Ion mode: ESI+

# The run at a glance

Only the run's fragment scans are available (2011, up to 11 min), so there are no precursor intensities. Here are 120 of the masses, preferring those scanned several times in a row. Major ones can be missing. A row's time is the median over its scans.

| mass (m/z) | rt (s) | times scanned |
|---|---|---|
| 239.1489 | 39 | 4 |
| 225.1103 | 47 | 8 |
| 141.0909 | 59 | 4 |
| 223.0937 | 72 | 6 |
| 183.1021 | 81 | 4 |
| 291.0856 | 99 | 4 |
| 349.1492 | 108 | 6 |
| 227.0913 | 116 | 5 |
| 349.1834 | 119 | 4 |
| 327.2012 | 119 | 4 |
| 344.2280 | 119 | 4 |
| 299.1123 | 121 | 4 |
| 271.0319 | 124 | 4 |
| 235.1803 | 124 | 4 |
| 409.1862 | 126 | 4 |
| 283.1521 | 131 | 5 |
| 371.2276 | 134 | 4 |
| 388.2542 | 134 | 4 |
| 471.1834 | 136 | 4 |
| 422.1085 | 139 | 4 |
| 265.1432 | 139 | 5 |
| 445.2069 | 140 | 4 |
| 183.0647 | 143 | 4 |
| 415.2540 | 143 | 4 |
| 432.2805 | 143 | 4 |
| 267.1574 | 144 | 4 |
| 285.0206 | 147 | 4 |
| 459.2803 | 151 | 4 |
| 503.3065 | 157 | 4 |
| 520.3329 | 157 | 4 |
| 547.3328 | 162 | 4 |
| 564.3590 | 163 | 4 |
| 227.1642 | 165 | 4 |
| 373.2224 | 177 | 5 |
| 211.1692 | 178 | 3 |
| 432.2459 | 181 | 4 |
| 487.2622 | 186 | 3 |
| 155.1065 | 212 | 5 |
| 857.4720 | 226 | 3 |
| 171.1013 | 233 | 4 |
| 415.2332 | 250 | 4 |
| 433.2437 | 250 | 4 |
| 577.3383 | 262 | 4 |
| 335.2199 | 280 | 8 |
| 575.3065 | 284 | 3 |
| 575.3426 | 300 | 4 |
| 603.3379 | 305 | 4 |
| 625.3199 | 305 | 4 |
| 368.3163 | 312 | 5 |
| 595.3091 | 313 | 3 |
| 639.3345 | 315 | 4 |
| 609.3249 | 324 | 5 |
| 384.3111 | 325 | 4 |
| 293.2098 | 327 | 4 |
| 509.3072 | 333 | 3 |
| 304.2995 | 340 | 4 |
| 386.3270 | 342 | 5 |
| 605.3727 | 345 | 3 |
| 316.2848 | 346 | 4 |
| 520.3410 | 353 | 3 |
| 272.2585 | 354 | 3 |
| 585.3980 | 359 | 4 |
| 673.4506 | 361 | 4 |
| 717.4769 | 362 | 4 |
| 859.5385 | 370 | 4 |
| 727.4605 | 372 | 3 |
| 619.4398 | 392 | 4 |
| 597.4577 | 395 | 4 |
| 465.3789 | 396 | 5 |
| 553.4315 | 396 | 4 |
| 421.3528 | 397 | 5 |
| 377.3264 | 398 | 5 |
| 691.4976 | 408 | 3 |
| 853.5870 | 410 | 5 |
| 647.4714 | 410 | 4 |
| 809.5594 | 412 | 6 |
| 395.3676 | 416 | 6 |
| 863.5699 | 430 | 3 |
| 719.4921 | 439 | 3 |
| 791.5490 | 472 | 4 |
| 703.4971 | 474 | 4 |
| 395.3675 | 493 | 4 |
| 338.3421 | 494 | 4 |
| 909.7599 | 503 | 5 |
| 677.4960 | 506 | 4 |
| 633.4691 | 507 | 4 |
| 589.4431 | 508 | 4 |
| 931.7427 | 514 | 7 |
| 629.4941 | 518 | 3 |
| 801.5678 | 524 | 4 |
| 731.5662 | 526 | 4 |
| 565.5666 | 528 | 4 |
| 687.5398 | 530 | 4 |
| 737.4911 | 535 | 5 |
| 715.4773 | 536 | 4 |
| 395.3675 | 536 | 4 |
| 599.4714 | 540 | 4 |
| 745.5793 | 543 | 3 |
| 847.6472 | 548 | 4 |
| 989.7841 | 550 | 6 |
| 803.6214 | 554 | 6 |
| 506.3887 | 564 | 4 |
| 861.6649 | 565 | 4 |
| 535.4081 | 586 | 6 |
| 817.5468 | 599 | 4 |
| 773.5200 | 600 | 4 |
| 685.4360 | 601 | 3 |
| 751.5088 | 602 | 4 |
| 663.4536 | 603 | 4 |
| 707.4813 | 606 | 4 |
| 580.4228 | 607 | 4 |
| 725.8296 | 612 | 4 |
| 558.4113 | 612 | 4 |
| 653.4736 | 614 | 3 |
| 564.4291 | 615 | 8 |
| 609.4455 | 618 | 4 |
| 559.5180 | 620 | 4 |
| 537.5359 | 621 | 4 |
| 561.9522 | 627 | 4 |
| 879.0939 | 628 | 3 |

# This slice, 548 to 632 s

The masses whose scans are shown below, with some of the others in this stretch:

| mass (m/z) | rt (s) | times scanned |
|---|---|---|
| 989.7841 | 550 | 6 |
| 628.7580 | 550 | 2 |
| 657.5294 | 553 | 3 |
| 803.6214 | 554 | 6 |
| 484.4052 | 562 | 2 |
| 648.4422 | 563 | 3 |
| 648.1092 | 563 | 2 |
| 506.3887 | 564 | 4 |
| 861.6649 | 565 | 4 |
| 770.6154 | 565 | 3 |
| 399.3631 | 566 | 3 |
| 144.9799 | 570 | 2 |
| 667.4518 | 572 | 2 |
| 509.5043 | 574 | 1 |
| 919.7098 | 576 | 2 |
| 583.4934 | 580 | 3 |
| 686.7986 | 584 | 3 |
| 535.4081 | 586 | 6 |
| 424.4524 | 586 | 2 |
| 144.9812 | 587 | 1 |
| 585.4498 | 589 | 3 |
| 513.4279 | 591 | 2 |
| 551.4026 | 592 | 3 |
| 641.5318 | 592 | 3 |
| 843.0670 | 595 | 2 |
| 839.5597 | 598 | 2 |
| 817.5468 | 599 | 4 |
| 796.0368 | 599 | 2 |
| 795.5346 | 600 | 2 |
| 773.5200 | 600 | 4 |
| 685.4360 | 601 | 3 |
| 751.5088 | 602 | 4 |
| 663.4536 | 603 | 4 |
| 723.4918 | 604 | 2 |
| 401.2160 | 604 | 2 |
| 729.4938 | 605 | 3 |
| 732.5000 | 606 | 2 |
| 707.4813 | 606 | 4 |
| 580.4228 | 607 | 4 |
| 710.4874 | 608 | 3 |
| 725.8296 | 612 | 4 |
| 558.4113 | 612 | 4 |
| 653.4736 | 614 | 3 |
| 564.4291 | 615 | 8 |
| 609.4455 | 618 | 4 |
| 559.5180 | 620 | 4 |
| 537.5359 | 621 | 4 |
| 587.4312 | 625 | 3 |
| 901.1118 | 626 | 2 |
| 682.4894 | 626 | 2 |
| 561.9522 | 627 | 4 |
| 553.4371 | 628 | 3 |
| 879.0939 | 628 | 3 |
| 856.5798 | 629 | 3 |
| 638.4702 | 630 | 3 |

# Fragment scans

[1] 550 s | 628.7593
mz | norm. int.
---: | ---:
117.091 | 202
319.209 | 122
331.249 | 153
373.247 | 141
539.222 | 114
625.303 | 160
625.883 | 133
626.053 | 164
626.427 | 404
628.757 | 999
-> Fragments with one fitting formula: 117.091 C6H13O2+.

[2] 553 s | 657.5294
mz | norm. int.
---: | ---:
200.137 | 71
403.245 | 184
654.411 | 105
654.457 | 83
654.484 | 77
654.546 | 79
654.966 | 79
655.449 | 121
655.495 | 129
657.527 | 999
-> Unknown.

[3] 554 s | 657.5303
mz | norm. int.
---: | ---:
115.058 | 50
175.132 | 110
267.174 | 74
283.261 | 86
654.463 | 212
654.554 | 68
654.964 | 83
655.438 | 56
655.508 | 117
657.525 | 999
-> Unassigned.

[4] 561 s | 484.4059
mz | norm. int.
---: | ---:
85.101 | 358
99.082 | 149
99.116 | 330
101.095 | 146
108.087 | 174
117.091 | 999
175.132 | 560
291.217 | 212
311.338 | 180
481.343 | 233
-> Fragments with one fitting formula: 117.091 C6H13O2+, 99.116 C7H15+, 85.101 C6H13+.

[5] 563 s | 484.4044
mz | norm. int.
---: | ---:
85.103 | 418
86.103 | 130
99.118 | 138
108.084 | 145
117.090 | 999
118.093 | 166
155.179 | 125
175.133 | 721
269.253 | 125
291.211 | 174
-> Fragments with one fitting formula: 155.179 C11H23+.

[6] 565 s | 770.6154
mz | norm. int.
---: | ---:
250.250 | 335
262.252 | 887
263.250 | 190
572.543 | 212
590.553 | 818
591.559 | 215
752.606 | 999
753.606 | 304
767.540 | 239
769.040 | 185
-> The ion is C44H84NO9+. This scan alone may not settle the call.

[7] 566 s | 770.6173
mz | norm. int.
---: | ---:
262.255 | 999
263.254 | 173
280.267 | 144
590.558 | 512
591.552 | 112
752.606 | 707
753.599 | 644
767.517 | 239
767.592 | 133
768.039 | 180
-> Best ion formula, uncertain: C44H84NO9+. This scan alone may not settle the call.

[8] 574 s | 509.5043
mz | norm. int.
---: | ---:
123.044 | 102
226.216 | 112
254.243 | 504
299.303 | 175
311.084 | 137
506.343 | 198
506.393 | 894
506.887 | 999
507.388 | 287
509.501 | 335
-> Unknown.

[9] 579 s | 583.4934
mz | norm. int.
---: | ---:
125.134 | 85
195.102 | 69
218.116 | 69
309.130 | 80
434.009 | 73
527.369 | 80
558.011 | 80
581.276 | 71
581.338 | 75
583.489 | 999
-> Best ion formula, uncertain: C33H68NaO6+. This ion alone may not settle the call.

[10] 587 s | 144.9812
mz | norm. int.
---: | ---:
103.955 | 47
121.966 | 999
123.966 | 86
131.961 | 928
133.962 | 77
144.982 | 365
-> Likely inorganic or metal-containing ion. Confidence 0.80.

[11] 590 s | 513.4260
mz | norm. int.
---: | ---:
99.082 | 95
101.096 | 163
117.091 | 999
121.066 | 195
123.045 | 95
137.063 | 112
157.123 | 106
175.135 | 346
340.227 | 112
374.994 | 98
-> Fragments with one fitting formula: 123.045 C7H7O2+. Tentative formulas, best first: C29H57N2O5+ 0.19.

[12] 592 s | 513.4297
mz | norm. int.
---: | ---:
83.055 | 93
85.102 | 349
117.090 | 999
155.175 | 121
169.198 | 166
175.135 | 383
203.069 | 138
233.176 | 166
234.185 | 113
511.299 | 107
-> Fragments with one fitting formula: 85.102 C6H13+.

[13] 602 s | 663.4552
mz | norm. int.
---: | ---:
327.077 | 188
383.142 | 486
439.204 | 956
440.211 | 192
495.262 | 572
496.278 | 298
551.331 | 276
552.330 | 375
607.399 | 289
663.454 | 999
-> Ion C42H64O4P+, likely [M+H]+ of C42H63O4P; structure open.

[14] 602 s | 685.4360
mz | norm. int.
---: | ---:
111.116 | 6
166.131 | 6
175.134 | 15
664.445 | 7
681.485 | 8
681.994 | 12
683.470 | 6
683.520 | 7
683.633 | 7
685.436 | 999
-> Appears at about the same time as scan 13, and together they fit one molecule, C42H63O4P, as [M+H]+ there and [M+Na]+ here. The ion is then C42H63NaO4P+.

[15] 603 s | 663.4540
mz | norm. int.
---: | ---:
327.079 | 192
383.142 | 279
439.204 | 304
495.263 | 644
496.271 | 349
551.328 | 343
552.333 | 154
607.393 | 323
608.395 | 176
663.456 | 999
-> Level 3: C42H63O4P | [M+H]+ | Tris(2,4-di-tert-butylphenyl)phosphate or isomer | CC(C)(C)c1ccc(OP(=O)(Oc2ccc(C(C)(C)C)cc2C(C)(C)C)Oc2ccc(C(C)(C)C)cc2C(C)(C)C)c(C(C)(C)C)c1. Class: Organic acids and derivatives / Organic phosphoric acids and derivatives.
Annotated peaks: 663.456 precursor | 608.395 C38H57O4P+• | 607.393 C38H56O4P+ loss of C4H8 | 551.328 C34H48O4P+ | 496.271 C30H41O4P+• | 495.263 C30H40O4P+ | 439.204 C26H32O4P+ | 383.142 C22H24O4P+

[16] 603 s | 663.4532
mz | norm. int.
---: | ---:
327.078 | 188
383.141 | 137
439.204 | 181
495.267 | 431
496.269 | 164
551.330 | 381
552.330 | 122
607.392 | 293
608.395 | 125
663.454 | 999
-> [M+H]+ of Tris(2,4-di-tert-butylphenyl)phosphate (C42H63O4P); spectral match. CC(C)(C)c1ccc(OP(=O)(Oc2ccc(C(C)(C)C)cc2C(C)(C)C)Oc2ccc(C(C)(C)C)cc2C(C)(C)C)c(C(C)(C)C)c1. Class: Organic acids and derivatives > Organic phosphoric acids and derivatives.
Annotated peaks: 663.454 precursor | 607.392 C38H56O4P+ loss of C4H8 | 551.330 C34H48O4P+ | 495.267 C30H40O4P+ | 439.204 C26H32O4P+ | 383.141 C22H24O4P+ | 327.078 C18H16O4P+

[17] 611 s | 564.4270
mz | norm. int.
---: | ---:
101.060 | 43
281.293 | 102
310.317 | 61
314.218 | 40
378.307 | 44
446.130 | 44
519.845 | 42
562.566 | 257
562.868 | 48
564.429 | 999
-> Fragments with one fitting formula: 101.060 C5H9O2+.

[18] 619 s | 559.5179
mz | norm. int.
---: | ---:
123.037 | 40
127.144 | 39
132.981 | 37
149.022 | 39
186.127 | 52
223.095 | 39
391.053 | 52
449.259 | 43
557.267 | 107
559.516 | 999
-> Best ion formula, uncertain: C34H68N2NaO2+. This ion alone may not settle the call.

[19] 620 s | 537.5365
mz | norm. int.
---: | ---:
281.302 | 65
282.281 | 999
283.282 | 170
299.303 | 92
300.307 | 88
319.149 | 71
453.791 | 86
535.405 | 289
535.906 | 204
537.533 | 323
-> Best ion formula, uncertain: C34H69N2O2+. This scan alone may not settle the call.

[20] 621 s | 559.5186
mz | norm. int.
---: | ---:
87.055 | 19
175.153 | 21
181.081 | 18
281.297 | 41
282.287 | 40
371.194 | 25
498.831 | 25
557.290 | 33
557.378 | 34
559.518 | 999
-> Best ion formula, uncertain: C34H68N2NaO2+. This ion alone may not settle the call.

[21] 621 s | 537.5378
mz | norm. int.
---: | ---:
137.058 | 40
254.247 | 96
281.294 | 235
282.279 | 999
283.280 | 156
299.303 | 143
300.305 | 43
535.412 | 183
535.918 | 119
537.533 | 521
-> Ion C34H69N2O2+, likely [M+H]+ of C34H68N2O2; structure open. This scan alone may not settle the call. Confidence 0.79.
Annotated peaks: 537.533 precursor | 299.303 C18H39N2O+ | 282.279 C18H36NO+ | 281.294 C18H37N2+ | 254.247 C16H32NO+
Possible structures for C34H68N2O2 [M+H]+ (probability): N-[2-(hexadecanoylamino)ethyl]hexadecanamide, CCCCCCCCCCCCCCCC(=O)NCCNC(=O)CCCCCCCCCCCCCCC: 0.32 | 2-hexyl-N-[2-(2-hexyldecanoylamino)ethyl]decanamide, CCCCCCCCC(CCCCCC)C(=O)NCCNC(=O)C(CCCCCC)CCCCCCCC: 0.07 | not listed: 0.61

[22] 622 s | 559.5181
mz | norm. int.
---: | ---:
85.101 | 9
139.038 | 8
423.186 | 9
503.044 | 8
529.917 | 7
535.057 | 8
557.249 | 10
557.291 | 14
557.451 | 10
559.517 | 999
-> Elutes with scan 21, and together they fit one molecule, C34H68N2O2, as [M+H]+ there and [M+Na]+ here. That would make the ion C34H68N2NaO2+.

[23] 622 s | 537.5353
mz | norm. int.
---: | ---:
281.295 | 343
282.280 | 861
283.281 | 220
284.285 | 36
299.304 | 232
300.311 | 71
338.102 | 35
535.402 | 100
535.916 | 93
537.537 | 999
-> Tentatively N-[2-(hexadecanoylamino)ethyl]hexadecanamide, CCCCCCCCCCCCCCCC(=O)NCCNC(=O)CCCCCCCCCCCCCCC or a related isomer (C34H68N2O2, [M+H]+). This scan alone may not settle the call. Confidence 0.70.
Annotated peaks: 537.537 precursor | 299.304 C18H39N2O+ | 282.280 C18H36NO+ | 281.295 C18H37N2+

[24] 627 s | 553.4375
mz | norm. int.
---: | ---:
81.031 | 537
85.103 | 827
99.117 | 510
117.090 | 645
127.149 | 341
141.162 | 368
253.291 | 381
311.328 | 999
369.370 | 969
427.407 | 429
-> Fragments with one fitting formula: 127.149 C9H19+, 99.117 C7H15+.

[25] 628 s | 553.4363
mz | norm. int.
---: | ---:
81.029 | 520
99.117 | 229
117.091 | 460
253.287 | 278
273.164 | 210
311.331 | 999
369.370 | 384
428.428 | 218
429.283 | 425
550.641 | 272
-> Best ion formula, uncertain: C35H57N2O3+. Confidence 0.68.
Annotated peaks: 369.370 C24H49O2+ | 311.331 C21H43O+ | 273.164 C21H21+ | 253.287 C18H37+ | 117.091 C6H13O2+ | 99.117 C7H15+
Possible structures for C35H53NO3 [M+NH4]+ (probability): Vitamin E Nicotinate, Cc1c(C)c2c(c(C)c1OC(=O)c1cccnc1)CCC(C)(CCCC(C)CCCC(C)CCCC(C)C)O2: 0.21 | not listed: 0.79

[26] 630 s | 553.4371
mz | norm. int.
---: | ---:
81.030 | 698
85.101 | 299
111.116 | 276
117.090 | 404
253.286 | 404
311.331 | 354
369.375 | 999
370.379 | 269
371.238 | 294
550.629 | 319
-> Fragments with one fitting formula: 111.116 C8H15+, 85.101 C6H13+.

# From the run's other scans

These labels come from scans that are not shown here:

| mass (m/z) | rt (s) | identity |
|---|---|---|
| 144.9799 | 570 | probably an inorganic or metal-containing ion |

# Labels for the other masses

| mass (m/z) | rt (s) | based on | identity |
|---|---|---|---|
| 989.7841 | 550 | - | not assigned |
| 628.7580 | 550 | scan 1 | not assigned |
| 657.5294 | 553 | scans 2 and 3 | not assigned |
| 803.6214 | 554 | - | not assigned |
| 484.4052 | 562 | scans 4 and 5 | not assigned |
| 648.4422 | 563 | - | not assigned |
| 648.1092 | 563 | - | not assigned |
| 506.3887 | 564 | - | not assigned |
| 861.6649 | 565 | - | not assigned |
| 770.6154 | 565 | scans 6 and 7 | probably C44H84NO9+ |
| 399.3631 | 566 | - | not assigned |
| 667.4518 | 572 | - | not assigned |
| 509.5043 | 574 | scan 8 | not assigned |
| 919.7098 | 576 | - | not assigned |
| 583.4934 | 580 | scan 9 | tentatively C33H68NaO6+ |
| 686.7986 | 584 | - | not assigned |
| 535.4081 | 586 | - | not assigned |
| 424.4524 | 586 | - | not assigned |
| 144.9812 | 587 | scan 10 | probably an inorganic or metal-containing ion |
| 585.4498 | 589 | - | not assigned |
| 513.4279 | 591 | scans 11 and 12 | not assigned |
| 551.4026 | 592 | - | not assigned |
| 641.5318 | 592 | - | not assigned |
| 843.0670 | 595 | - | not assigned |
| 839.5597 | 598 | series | probably a PEG-type polymer or detergent, one of a series with steps of C2H4O |
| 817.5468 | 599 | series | probably a PEG-type polymer or detergent, one of a series with steps of C2H4O |
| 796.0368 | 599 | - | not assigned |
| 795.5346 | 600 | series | probably a PEG-type polymer or detergent, one of a series with steps of C2H4O |
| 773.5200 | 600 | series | probably a PEG-type polymer or detergent, one of a series with steps of C2H4O |
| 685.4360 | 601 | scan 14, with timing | probably [M+Na]+ of the molecule that gives 663.4536 (putatively Tris(2,4-di-tert-butylphenyl)phosphate), usually a lab contaminant |
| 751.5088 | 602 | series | probably a PEG-type polymer or detergent, one of a series with steps of C2H4O |
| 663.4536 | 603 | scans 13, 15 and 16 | putatively Tris(2,4-di-tert-butylphenyl)phosphate, C42H63O4P [M+H]+, usually a lab contaminant |
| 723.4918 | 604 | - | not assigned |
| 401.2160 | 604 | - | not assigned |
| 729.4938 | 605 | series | probably a PEG-type polymer or detergent, one of a series with steps of C2H4O |
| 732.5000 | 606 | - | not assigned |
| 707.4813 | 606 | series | probably a PEG-type polymer or detergent, one of a series with steps of C2H4O |
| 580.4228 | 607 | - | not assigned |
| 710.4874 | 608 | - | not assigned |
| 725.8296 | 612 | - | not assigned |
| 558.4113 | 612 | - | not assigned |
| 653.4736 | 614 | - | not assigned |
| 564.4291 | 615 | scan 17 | not assigned |
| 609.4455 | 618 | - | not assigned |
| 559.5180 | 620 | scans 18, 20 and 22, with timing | probably [M+Na]+ of the molecule that gives 537.5359 (tentatively N-[2-(hexadecanoylamino)ethyl]hexadecanamide or an isomer), usually a lab contaminant |
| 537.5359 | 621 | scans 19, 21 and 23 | tentatively N-[2-(hexadecanoylamino)ethyl]hexadecanamide or an isomer, C34H68N2O2 [M+H]+, usually a lab contaminant |
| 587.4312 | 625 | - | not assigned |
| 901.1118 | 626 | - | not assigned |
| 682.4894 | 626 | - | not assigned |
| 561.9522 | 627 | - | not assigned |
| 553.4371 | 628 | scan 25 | tentatively C35H57N2O3+ |
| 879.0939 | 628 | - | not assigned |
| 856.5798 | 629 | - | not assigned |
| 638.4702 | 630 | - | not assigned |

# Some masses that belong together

- At 603 s, 2 masses probably come from one molecule, putatively Tris(2,4-di-tert-butylphenyl)phosphate (C42H63O4P), usually a lab contaminant: 663.4536 [M+H]+ and 685.4360 [M+Na]+.
- At 621 s, 2 masses probably come from one molecule, tentatively N-[2-(hexadecanoylamino)ethyl]hexadecanamide or an isomer (C34H68N2O2), usually a lab contaminant: 537.5359 [M+H]+ and 559.5180 [M+Na]+.